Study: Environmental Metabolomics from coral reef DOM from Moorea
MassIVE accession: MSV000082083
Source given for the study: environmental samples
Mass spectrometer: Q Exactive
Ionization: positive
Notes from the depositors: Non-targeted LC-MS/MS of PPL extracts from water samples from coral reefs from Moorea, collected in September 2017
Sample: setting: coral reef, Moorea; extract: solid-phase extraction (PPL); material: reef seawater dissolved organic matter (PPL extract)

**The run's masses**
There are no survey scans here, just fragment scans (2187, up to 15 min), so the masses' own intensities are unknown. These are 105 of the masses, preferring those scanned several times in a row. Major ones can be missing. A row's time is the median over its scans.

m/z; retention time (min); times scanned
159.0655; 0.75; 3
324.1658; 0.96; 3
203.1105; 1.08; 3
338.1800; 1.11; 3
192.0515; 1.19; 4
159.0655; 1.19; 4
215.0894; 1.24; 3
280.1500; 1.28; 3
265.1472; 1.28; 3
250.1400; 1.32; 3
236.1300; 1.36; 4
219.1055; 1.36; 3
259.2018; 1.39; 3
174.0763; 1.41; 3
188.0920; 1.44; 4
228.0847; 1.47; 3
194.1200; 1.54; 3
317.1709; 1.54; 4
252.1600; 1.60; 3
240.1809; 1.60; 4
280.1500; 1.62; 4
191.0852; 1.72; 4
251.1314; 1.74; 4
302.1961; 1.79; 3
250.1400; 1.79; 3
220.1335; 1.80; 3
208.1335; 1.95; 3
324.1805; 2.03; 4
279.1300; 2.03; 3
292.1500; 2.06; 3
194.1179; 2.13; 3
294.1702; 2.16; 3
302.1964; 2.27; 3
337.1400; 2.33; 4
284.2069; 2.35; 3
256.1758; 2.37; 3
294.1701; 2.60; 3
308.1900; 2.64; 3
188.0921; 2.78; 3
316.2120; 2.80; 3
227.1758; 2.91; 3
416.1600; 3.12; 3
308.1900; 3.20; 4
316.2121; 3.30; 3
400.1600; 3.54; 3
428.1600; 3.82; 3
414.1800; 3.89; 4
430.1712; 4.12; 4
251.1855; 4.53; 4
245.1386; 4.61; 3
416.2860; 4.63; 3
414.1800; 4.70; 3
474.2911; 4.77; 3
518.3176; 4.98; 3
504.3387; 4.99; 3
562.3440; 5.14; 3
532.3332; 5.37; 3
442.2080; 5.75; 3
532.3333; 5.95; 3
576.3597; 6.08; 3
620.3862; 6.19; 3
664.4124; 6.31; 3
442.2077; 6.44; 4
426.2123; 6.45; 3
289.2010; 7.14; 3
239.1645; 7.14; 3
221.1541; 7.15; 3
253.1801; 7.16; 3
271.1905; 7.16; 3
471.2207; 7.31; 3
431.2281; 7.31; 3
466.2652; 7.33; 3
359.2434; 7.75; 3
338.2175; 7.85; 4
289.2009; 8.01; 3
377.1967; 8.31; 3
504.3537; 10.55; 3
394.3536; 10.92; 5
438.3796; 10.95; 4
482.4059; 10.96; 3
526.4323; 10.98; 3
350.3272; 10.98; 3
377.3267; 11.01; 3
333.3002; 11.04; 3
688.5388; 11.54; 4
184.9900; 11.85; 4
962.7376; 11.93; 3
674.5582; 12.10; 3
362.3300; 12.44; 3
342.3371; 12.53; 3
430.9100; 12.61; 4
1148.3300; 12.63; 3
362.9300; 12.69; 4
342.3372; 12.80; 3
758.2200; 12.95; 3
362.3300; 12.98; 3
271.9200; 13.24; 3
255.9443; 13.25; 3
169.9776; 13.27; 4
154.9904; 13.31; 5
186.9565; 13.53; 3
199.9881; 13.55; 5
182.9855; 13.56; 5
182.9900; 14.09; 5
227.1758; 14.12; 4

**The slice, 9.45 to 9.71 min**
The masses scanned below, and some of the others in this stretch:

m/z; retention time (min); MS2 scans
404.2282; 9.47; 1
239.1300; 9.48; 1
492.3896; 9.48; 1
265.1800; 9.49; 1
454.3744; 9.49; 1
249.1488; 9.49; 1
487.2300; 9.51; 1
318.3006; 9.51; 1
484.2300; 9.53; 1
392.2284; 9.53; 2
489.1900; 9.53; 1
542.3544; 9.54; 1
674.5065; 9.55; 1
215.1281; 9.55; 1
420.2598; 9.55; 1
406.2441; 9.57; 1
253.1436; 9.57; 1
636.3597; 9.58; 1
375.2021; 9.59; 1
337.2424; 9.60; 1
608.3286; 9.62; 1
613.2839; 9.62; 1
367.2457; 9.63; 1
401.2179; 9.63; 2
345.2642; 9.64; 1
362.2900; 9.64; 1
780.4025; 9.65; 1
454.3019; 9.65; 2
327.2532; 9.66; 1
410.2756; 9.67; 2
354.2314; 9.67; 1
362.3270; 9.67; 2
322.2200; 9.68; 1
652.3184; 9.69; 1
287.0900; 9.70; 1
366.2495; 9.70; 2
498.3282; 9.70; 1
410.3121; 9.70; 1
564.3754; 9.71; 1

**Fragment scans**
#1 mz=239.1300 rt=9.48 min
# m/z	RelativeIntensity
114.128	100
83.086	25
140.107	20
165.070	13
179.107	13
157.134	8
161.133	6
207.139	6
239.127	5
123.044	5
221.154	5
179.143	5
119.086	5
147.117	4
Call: Fragments with one fitting formula: 161.133 C12H17+, 83.086 C6H11+.

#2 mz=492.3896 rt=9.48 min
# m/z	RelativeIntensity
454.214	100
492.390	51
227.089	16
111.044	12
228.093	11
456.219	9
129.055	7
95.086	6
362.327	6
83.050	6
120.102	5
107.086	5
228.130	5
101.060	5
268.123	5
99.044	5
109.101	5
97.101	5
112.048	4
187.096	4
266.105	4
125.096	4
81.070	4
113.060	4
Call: The ion is C26H54NO7+. This scan alone may not settle the call.

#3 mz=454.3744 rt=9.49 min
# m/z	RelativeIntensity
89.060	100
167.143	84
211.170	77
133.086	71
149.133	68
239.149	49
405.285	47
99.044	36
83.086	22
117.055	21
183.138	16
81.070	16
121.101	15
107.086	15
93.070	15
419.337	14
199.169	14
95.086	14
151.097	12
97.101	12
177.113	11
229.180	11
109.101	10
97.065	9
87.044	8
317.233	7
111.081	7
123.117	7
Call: [M+NH4]+ of C23H48O7; a weak lead is CCCCCCCCCCCOCCOCCOCCOCCOCCOCCO or something close to it.
Peaks: 81.070 C6H9+; 83.086 C6H11+; 87.044 C4H7O2+; 89.060 C4H9O2+; 93.070 C7H9+; 95.086 C7H11+; 97.065 C6H9O+; 97.101 C7H13+; 99.044 C5H7O2+; 107.086 C8H11+; 109.101 C8H13+; 111.081 C7H11O+; 117.055 C5H9O3+; 121.101 C9H13+; 123.117 C9H15+; 133.086 C6H13O3+; 149.133 C11H17+; 151.097 C6H15O4+; 167.143 C11H19O+; 177.113 C8H17O4+; 183.138 C11H19O2+; 199.169 C12H23O2+; 211.170 C13H23O2+; 229.180 C13H25O3+; 239.149 C10H23O6+; 419.337 C23H47O6+ (H2O + NH3 lost)

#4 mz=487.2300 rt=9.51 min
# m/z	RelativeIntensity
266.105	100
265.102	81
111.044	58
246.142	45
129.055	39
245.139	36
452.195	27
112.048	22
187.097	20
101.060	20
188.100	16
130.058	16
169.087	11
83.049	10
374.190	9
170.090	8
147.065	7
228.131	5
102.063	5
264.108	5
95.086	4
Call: Fragments with one fitting formula: 169.087 C9H13O3+, 147.065 C6H11O4+, 129.055 C6H9O3+, 111.044 C6H7O2+, 101.060 C5H9O2+, 83.049 C5H7O+.

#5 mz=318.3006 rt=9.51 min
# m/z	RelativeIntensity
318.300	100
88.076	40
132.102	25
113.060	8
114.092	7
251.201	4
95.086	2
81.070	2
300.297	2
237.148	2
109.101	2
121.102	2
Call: C18H40NO3+; most likely C18H39NO3 as [M+H]+. No structure assigned.
Peaks: 81.070 C6H9+; 88.076 C4H10NO+; 95.086 C7H11+; 109.101 C8H13+; 113.060 C6H9O2+; 114.092 C6H12NO+; 121.102 C9H13+; 132.102 C6H14NO2+; 318.300 C18H40NO3+ precursor

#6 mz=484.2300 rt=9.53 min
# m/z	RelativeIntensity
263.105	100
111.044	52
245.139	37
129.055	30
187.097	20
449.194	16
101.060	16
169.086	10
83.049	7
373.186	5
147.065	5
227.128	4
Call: Precursor loses H2O + NH3 to 449.194. Fragments with one fitting formula: 129.055 C6H9O3+, 111.044 C6H7O2+, 101.060 C5H9O2+, 83.049 C5H7O+.

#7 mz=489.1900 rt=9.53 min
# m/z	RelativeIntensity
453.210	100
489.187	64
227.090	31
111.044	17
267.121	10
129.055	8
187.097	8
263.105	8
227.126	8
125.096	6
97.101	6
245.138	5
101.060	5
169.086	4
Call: Fragments with one fitting formula: 129.055 C6H9O3+, 125.096 C8H13O+, 111.044 C6H7O2+, 97.101 C7H13+.

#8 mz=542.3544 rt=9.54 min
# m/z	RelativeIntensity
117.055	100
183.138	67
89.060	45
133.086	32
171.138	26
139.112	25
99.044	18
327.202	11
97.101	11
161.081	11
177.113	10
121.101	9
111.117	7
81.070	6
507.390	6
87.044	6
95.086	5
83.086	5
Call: C25H52NO11+; most likely C25H48O11 as [M+NH4]+. No structure assigned.
Peaks: 81.070 C6H9+; 83.086 C6H11+; 87.044 C4H7O2+; 89.060 C4H9O2+; 95.086 C7H11+; 97.101 C7H13+; 99.044 C5H7O2+; 111.117 C8H15+; 117.055 C5H9O3+; 121.101 C9H13+; 133.086 C6H13O3+; 139.112 C9H15O+; 161.081 C7H13O4+; 171.138 C10H19O2+; 177.113 C8H17O4+; 183.138 C11H19O2+; 327.202 C14H31O8+

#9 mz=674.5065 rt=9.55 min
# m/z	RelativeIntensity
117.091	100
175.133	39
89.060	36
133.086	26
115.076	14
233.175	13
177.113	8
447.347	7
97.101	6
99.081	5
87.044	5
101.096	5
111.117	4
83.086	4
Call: [M+NH4]+ of C33H68O12; best candidate, uncertain: PPG (11), CC(O)COC(C)COC(C)COC(C)COC(C)COC(C)COC(C)COC(C)COC(C)COC(C)COC(C)CO. Likely class: Organooxygen compounds.
Candidates for C33H68O12 [M+NH4]+, with the chance of each: PPG (11), CC(O)COC(C)COC(C)COC(C)COC(C)COC(C)COC(C)COC(C)COC(C)COC(C)COC(C)CO 0.68; something else 0.32
Peaks: 83.086 C6H11+; 87.044 C4H7O2+; 89.060 C4H9O2+; 97.101 C7H13+; 99.081 C6H11O+; 101.096 C6H13O+; 111.117 C8H15+; 115.076 C6H11O2+; 117.091 C6H13O2+; 133.086 C6H13O3+; 175.133 C9H19O3+; 177.113 C8H17O4+; 233.175 C12H25O4+

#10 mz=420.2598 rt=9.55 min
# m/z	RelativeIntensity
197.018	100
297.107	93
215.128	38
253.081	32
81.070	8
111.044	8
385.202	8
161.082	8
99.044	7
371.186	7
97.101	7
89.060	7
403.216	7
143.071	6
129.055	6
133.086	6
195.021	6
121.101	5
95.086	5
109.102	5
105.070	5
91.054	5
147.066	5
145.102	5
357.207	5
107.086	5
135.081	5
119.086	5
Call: The ion is C20H38NO8+. This scan alone may not settle the call.

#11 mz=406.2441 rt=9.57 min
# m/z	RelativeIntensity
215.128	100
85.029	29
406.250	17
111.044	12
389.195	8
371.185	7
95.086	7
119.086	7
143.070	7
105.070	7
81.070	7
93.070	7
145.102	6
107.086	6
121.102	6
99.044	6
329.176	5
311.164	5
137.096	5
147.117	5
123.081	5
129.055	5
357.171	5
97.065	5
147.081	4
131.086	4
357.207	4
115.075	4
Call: Ion formula probably C19H36NO8+.
Peaks: 81.070 C6H9+; 85.029 C4H5O2+; 93.070 C7H9+; 95.086 C7H11+; 97.065 C6H9O+; 99.044 C5H7O2+; 105.070 C8H9+; 107.086 C8H11+; 111.044 C6H7O2+; 115.075 C6H11O2+; 119.086 C9H11+; 121.102 C9H13+; 123.081 C8H11O+; 129.055 C6H9O3+; 131.086 C10H11+; 137.096 C9H13O+; 143.070 C7H11O3+; 145.102 C11H13+; 147.081 C10H11O+; 147.117 C11H15+; 215.128 C11H19O4+

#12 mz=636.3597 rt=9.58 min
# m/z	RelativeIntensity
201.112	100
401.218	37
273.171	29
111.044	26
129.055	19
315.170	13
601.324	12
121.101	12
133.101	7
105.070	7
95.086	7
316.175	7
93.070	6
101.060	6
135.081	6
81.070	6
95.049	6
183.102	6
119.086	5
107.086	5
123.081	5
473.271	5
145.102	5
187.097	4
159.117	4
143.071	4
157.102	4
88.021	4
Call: C30H54NO13+; most likely C30H50O13 as [M+NH4]+. No structure assigned.
Peaks: 81.070 C6H9+; 93.070 C7H9+; 95.049 C6H7O+; 95.086 C7H11+; 101.060 C5H9O2+; 105.070 C8H9+; 107.086 C8H11+; 111.044 C6H7O2+; 119.086 C9H11+; 121.101 C9H13+; 123.081 C8H11O+; 129.055 C6H9O3+; 133.101 C10H13+; 135.081 C9H11O+; 143.071 C7H11O3+; 145.102 C11H13+; 157.102 C12H13+; 159.117 C12H15+; 183.102 C10H15O3+; 187.097 C9H15O4+; 201.112 C10H17O4+; 273.171 C14H25O5+; 316.175 C15H26NO6+; 401.218 C20H33O8+; 601.324 C30H49O12+ (H2O + NH3 lost)

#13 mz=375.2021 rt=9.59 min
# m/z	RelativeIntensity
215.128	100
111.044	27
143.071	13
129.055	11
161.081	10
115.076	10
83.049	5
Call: C18H31O8+; most likely C18H30O8 as [M+H]+. No structure assigned.
Candidates for C18H30O8 [M+H]+, with the chance of each: COC(=O)CCCCC(=O)OCCCCOC(=O)CCCCC(=O)OC 0.16; something else 0.84
Peaks: 83.049 C5H7O+; 111.044 C6H7O2+; 115.076 C6H11O2+; 129.055 C6H9O3+; 143.071 C7H11O3+; 161.081 C7H13O4+; 215.128 C11H19O4+

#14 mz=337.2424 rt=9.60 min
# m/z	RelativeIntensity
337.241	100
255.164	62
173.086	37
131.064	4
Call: Ion formula probably C18H33N4S+.
Peaks: 131.064 C5H11N2S+; 173.086 C6H13N4S+; 255.164 C12H23N4S+ (C6H10 lost); 337.241 C18H33N4S+ precursor

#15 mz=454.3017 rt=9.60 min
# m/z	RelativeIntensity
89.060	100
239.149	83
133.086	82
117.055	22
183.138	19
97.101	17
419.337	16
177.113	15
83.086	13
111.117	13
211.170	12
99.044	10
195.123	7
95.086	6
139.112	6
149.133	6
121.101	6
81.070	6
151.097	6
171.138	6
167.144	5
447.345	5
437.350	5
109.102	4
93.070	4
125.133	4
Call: C21H44NO9+; most likely C21H40O9 as [M+NH4]+. No structure assigned.
Peaks: 81.070 C6H9+; 83.086 C6H11+; 89.060 C4H9O2+; 93.070 C7H9+; 95.086 C7H11+; 97.101 C7H13+; 99.044 C5H7O2+; 109.102 C8H13+; 111.117 C8H15+; 117.055 C5H9O3+; 121.101 C9H13+; 125.133 C9H17+; 133.086 C6H13O3+; 139.112 C9H15O+; 149.133 C11H17+; 151.097 C6H15O4+; 167.144 C11H19O+; 171.138 C10H19O2+; 177.113 C8H17O4+; 183.138 C11H19O2+; 195.123 C8H19O5+; 211.170 C13H23O2+; 239.149 C10H23O6+

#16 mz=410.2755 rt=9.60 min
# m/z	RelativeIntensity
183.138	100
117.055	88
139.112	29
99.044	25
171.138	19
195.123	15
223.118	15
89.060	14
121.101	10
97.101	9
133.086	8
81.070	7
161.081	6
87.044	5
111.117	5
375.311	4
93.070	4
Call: C19H40NO8+; most likely C19H36O8 as [M+NH4]+. No structure assigned.
Peaks: 81.070 C6H9+; 87.044 C4H7O2+; 89.060 C4H9O2+; 93.070 C7H9+; 97.101 C7H13+; 99.044 C5H7O2+; 111.117 C8H15+; 117.055 C5H9O3+; 121.101 C9H13+; 133.086 C6H13O3+; 139.112 C9H15O+; 161.081 C7H13O4+; 171.138 C10H19O2+; 183.138 C11H19O2+; 195.123 C8H19O5+; 223.118 C9H19O6+

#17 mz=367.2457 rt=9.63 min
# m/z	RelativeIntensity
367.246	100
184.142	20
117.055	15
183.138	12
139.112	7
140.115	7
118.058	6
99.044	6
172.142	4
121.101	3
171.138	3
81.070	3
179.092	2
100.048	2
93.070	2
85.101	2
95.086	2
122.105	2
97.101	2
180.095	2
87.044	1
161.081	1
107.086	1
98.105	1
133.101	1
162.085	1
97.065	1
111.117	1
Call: The ion is C19H36NaO5+. Another ion of the same compound would help confirm this.
Peaks: 81.070 C6H9+; 85.101 C6H13+; 87.044 C4H7O2+; 93.070 C7H9+; 95.086 C7H11+; 97.065 C6H9O+; 97.101 C7H13+; 99.044 C5H7O2+; 107.086 C8H11+; 111.117 C8H15+; 117.055 C5H9O3+; 121.101 C9H13+; 133.101 C10H13+; 139.112 C9H15O+; 161.081 C7H13O4+; 171.138 C10H19O2+; 179.092 C7H15O5+; 183.138 C11H19O2+; 367.246 C19H36NaO5+ precursor

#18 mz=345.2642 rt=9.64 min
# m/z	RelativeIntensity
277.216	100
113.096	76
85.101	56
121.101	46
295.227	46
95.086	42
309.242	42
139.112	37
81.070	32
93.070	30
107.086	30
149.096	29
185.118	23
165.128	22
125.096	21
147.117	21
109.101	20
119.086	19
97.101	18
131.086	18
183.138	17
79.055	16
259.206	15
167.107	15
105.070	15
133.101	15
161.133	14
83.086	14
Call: A weak lead: FA 18:1;O3 methyl ester, C19H36O5, [M+H]+.
Peaks: 79.055 C6H7+; 81.070 C6H9+; 83.086 C6H11+; 85.101 C6H13+; 93.070 C7H9+; 95.086 C7H11+; 97.101 C7H13+; 105.070 C8H9+; 107.086 C8H11+; 109.101 C8H13+; 113.096 C7H13O+; 119.086 C9H11+; 121.101 C9H13+; 125.096 C8H13O+; 131.086 C10H11+; 133.101 C10H13+; 139.112 C9H15O+; 147.117 C11H15+; 149.096 C10H13O+; 161.133 C12H17+; 165.128 C11H17O+; 167.107 C10H15O2+; 183.138 C11H19O2+; 185.118 C10H17O3+; 259.206 C18H27O+; 277.216 C18H29O2+; 295.227 C18H31O3+; 309.242 C19H33O3+ (2 H2O lost)

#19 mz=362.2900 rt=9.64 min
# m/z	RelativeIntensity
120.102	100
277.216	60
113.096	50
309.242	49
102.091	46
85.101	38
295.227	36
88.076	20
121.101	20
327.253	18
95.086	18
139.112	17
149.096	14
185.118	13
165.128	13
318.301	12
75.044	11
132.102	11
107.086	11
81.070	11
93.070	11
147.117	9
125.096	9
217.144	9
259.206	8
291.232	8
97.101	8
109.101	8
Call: Comes out with scan 18, and the two masses fit one molecule, C19H36O5, as [M+H]+ there and [M+NH4]+ here. That would make the ion C19H40NO5+.
Peaks: 75.044 C3H7O2+; 81.070 C6H9+; 85.101 C6H13+; 93.070 C7H9+; 95.086 C7H11+; 97.101 C7H13+; 107.086 C8H11+; 109.101 C8H13+; 113.096 C7H13O+; 121.101 C9H13+; 125.096 C8H13O+; 139.112 C9H15O+; 147.117 C11H15+; 149.096 C10H13O+; 165.128 C11H17O+; 185.118 C10H17O3+; 217.144 C11H21O4+; 259.206 C18H27O+; 277.216 C18H29O2+; 291.232 C19H31O2+; 295.227 C18H31O3+; 309.242 C19H33O3+ (2 H2O + NH3 lost); 318.301 C18H40NO3+ (CO2 lost); 327.253 C19H35O4+ (H2O + NH3 lost)

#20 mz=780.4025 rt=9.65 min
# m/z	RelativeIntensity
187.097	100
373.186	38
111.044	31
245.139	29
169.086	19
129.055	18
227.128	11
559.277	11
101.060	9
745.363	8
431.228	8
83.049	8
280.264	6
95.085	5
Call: C36H62NO17+; most likely C36H58O17 as [M+NH4]+. No structure assigned.
Peaks: 83.049 C5H7O+; 95.085 C7H11+; 101.060 C5H9O2+; 111.044 C6H7O2+; 129.055 C6H9O3+; 169.086 C9H13O3+; 187.097 C9H15O4+; 227.128 C12H19O4+; 245.139 C12H21O5+; 280.264 C18H34NO+; 373.186 C18H29O8+; 431.228 C21H35O9+; 559.277 C27H43O12+; 745.363 C36H57O16+ (H2O + NH3 lost)

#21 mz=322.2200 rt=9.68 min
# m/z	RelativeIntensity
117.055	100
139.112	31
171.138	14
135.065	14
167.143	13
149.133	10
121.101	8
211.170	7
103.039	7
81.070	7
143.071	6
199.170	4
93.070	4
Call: Fragments with one fitting formula: 167.143 C11H19O+, 149.133 C11H17+, 139.112 C9H15O+, 121.101 C9H13+, 117.055 C5H9O3+, 103.039 C4H7O3+, 81.070 C6H9+.

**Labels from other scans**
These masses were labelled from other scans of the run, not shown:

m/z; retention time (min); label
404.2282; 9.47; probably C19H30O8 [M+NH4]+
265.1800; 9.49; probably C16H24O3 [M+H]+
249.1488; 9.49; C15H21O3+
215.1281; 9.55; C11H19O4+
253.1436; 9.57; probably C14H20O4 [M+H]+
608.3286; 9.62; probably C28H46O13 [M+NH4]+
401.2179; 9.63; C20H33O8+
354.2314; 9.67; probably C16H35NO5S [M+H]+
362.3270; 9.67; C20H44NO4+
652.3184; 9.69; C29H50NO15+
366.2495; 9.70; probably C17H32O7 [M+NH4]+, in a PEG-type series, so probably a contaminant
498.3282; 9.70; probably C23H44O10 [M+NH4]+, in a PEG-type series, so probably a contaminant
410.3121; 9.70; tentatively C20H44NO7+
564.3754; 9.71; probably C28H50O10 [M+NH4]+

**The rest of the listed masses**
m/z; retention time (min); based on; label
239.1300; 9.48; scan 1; unknown
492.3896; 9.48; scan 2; probably C26H54NO7+
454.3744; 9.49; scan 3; tentatively CCCCCCCCCCCOCCOCCOCCOCCOCCOCCO or an isomer, C23H48O7 [M+NH4]+, usually a lab contaminant
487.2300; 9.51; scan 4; unknown
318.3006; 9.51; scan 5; probably C18H39NO3 [M+H]+
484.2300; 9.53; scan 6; unknown
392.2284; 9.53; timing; probably [M+NH4]+ of the molecule that gives 375.2021 (C18H30O8)
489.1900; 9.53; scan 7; unknown
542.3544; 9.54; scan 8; probably C25H48O11 [M+NH4]+, in a PEG-type series, so probably a contaminant
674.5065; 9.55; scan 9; tentatively PPG (11), C33H68O12 [M+NH4]+, usually a lab contaminant
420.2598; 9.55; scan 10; probably C20H38NO8+
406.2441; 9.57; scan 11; tentatively C19H36NO8+
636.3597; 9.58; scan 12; probably C30H50O13 [M+NH4]+
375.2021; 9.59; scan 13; probably C18H30O8 [M+H]+
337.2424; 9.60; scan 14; tentatively C18H33N4S+
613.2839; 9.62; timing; probably [M+Na]+ of the molecule that gives 608.3286 (C28H46O13)
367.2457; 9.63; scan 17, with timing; probably [M+Na]+ of the molecule that gives 345.2642 (tentatively FA 18:1;O3 methyl ester)
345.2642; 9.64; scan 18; tentatively FA 18:1;O3 methyl ester, C19H36O5 [M+H]+
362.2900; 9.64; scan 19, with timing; probably [M+NH4]+ of the molecule that gives 345.2642 (tentatively FA 18:1;O3 methyl ester)
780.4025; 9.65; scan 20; probably C36H58O17 [M+NH4]+
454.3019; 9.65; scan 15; probably C21H40O9 [M+NH4]+, in a PEG-type series, so probably a contaminant
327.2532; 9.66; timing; probably [M+H-H2O]+ of the molecule that gives 345.2642 (tentatively FA 18:1;O3 methyl ester)
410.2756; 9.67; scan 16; probably C19H36O8 [M+NH4]+, in a PEG-type series, so probably a contaminant
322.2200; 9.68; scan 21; unknown
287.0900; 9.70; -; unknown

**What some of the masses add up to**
- At 9.59 min, 2 masses probably come from one molecule, C18H30O8: 375.2021 [M+H]+ and 392.2284 [M+NH4]+.
- At 9.62 min, 2 masses probably come from one molecule, C28H46O13: 608.3286 [M+NH4]+ and 613.2839 [M+Na]+.
- At 9.64 min, 4 masses probably come from one molecule, tentatively FA 18:1;O3 methyl ester (C19H36O5): 345.2642 [M+H]+, 367.2457 [M+Na]+, 362.2900 [M+NH4]+ and 327.2532 [M+H-H2O]+.